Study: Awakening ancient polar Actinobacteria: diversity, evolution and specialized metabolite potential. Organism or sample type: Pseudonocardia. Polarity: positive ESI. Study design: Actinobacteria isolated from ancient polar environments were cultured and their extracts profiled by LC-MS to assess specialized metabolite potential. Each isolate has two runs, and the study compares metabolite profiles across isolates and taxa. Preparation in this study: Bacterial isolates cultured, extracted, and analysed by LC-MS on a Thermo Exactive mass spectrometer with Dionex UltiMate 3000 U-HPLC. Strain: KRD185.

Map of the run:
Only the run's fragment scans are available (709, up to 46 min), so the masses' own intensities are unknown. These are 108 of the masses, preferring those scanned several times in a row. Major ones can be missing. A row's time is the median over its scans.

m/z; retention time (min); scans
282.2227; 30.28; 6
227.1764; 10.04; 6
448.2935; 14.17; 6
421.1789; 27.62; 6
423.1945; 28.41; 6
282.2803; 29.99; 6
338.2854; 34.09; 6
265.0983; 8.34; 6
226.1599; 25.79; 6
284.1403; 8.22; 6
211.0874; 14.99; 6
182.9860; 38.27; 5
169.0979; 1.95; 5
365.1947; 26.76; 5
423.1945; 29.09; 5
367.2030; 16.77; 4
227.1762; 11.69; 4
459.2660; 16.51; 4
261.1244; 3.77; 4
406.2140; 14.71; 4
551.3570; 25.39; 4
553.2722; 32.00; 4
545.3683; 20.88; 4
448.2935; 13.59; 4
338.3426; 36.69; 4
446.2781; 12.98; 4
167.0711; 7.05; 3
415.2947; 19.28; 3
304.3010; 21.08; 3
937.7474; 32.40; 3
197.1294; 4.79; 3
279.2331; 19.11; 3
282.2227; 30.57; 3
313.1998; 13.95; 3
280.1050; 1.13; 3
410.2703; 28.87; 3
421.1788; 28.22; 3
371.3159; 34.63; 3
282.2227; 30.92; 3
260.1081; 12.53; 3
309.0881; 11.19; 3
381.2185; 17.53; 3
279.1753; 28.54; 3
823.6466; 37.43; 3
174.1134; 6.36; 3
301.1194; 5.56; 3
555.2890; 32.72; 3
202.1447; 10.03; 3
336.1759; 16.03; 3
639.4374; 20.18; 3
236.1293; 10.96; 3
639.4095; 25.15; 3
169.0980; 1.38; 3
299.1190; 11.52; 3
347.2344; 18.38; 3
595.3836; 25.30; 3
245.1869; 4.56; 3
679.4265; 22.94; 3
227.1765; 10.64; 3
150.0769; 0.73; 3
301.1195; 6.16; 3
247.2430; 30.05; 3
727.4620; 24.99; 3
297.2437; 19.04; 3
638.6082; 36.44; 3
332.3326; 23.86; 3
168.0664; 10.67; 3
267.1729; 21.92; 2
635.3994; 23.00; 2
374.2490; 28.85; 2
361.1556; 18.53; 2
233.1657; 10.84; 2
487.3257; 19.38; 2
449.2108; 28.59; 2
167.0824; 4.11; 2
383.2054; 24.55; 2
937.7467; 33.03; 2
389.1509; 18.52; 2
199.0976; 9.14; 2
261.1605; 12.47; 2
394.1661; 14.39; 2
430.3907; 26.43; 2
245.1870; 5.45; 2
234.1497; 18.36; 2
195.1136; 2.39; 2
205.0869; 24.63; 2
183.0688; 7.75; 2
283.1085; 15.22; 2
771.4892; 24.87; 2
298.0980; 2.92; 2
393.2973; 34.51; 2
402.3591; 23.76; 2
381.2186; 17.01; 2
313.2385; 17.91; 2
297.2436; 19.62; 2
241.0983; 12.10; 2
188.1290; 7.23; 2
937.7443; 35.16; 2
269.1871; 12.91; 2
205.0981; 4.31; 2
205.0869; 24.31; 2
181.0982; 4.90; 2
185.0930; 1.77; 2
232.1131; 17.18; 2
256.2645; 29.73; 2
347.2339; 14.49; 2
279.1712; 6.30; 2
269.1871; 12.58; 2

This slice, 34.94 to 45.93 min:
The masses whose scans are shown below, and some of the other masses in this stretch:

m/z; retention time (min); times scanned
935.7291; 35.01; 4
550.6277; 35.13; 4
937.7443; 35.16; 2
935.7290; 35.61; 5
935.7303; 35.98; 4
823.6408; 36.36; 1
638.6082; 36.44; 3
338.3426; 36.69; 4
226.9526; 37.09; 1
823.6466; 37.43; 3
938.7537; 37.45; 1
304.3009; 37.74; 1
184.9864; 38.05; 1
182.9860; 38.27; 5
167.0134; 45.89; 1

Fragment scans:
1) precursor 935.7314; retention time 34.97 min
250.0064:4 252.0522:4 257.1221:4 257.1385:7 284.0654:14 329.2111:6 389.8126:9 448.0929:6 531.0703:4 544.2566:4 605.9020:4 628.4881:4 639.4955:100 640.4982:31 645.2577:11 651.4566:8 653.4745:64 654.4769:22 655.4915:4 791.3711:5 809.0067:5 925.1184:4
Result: Fragment formulas: 653.4745 C39H66NaO6+, 639.4955 C39H68NaO5+. C57H100NaO8+; most likely C57H100O8 as [M+Na]+. No structure assigned. (p = 0.78)

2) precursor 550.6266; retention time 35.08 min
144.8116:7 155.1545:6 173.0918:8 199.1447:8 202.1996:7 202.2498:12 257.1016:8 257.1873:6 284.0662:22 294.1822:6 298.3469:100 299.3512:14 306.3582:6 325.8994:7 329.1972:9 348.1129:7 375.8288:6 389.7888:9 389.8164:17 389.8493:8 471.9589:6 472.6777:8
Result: Small ions: 173.0918 C7H13N2O3+, 155.1545 C9H19N2+.

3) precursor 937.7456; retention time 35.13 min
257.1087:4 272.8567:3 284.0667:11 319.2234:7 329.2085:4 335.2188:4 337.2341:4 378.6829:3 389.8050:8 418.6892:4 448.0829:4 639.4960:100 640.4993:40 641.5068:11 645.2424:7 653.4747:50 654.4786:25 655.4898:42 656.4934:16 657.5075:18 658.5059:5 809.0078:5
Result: Tentative composition C57H102NaO8+.

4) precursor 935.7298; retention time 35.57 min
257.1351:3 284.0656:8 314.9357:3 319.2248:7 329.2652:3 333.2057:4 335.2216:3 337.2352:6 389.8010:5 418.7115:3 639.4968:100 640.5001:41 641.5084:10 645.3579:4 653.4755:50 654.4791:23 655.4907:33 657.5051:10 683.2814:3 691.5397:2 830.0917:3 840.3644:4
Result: Tentative composition C57H100NaO8+.

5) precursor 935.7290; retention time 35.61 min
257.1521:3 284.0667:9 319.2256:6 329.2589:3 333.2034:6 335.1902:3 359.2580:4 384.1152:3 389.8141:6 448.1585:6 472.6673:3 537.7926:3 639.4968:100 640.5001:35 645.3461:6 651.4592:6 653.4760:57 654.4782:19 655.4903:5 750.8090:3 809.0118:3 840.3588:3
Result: Peaks explained: 653.4760 C39H66NaO6+, 651.4592 C39H64NaO6+, 639.4968 C39H68NaO5+, 333.2034 C18H30NaO4+. C57H100NaO8+; most likely C57H100O8 as [M+Na]+. No structure assigned. (p = 0.78)

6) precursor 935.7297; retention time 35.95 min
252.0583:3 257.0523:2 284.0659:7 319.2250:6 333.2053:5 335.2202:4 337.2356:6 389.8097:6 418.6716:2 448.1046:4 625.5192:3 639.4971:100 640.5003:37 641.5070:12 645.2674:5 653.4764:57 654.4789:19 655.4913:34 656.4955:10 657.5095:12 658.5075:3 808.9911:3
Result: Tentative composition C57H100NaO8+.

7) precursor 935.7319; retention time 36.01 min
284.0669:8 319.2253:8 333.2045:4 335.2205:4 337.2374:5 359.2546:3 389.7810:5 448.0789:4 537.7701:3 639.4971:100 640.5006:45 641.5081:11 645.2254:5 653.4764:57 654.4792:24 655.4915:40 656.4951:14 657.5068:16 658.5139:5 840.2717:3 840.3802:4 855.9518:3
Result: Tentative composition C57H100NaO8+.

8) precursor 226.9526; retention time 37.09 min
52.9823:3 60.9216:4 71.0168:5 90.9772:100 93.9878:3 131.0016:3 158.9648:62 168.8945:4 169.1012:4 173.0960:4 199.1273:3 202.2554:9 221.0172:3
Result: Reads as salt cluster ion. (p = 0.65)

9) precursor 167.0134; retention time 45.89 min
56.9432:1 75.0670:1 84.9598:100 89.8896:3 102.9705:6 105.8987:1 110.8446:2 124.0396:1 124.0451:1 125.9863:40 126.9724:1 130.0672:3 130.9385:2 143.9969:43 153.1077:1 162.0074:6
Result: Reads as inorganic or metal-containing ion. (p = 0.80)

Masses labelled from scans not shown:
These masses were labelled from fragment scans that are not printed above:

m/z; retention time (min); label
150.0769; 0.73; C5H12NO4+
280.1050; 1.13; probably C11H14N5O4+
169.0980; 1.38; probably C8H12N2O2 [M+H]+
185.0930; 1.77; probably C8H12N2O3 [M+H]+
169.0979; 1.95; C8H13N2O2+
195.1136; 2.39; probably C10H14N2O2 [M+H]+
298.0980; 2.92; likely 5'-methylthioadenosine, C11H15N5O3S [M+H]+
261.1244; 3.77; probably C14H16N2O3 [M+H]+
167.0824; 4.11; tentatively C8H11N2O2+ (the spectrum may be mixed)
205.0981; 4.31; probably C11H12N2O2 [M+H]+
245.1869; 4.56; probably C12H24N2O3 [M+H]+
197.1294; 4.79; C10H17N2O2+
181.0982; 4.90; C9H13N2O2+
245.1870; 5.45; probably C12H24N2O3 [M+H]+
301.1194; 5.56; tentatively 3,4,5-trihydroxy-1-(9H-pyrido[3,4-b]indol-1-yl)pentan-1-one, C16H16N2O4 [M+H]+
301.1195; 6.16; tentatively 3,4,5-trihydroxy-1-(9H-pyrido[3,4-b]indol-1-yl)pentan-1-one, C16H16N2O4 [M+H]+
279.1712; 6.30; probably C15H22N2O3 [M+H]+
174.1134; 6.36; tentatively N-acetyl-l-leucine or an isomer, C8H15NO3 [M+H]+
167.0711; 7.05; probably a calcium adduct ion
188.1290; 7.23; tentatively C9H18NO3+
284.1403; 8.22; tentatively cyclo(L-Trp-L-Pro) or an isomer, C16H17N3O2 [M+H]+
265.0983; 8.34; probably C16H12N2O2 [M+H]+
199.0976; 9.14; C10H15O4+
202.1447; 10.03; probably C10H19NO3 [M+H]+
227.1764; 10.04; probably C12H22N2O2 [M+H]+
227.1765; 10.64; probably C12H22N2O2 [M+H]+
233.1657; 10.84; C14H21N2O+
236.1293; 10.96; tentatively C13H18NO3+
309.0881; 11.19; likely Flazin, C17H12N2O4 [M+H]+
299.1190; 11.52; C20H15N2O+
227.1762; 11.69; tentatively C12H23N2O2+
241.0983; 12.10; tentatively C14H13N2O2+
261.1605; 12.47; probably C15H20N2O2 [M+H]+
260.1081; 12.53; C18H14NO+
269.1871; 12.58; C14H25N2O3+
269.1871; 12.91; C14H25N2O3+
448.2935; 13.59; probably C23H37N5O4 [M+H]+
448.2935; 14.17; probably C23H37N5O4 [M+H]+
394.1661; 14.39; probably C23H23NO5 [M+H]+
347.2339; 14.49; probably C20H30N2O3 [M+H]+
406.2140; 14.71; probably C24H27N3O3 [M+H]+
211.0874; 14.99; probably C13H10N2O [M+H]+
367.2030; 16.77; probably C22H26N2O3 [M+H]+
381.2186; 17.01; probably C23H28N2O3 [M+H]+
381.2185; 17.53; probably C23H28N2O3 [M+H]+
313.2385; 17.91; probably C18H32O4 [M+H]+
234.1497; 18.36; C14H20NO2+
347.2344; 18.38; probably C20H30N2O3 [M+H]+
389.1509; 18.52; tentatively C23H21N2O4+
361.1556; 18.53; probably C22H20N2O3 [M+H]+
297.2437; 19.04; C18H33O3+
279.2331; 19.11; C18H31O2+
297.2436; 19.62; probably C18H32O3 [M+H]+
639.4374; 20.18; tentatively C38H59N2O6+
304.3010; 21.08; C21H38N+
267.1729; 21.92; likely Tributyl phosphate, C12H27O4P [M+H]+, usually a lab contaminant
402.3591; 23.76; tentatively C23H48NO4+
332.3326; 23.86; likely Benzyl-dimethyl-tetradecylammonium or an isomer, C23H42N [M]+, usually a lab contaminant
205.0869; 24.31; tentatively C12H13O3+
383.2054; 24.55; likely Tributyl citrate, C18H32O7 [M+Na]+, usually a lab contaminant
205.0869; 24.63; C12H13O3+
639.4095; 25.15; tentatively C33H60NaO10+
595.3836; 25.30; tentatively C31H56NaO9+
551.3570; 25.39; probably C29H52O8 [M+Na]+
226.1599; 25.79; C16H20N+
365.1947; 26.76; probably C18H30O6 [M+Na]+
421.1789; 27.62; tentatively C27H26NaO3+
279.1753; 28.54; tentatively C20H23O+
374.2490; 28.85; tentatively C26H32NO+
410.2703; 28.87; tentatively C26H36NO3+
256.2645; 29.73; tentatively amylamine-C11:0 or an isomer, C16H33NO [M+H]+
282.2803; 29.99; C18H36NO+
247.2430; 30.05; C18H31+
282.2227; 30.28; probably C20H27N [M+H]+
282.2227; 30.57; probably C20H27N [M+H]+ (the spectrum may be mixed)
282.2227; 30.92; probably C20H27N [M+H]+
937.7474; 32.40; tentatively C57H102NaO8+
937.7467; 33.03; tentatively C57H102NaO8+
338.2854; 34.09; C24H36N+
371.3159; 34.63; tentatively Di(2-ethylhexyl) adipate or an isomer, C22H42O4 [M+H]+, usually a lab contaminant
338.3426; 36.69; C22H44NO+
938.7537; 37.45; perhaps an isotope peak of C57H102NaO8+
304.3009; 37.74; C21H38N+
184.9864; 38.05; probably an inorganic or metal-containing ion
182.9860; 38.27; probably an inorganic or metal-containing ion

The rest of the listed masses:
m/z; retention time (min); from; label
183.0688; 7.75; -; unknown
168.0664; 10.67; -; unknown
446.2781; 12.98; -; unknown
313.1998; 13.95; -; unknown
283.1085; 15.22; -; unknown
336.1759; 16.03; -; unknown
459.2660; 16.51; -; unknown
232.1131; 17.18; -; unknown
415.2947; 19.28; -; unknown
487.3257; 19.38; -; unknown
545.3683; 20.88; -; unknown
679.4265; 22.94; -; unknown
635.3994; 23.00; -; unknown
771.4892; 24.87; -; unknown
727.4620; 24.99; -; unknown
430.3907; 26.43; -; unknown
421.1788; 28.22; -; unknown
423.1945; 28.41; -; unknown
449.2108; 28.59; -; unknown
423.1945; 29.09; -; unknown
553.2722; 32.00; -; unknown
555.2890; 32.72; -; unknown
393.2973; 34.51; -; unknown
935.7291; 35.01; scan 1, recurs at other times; probably C57H100O8 [M+Na]+ (perhaps background, or a peak's tail)
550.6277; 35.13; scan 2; unknown
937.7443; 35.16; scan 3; tentatively C57H102NaO8+
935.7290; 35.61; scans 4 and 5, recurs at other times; probably C57H100O8 [M+Na]+ (perhaps background, or a peak's tail)
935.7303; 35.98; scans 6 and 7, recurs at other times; tentatively C57H100NaO8+ (perhaps background, or a peak's tail)
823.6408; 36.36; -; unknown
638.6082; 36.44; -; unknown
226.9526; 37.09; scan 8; probably a salt cluster ion
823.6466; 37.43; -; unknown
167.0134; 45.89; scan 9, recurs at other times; probably an inorganic or metal-containing ion (perhaps background, or a peak's tail)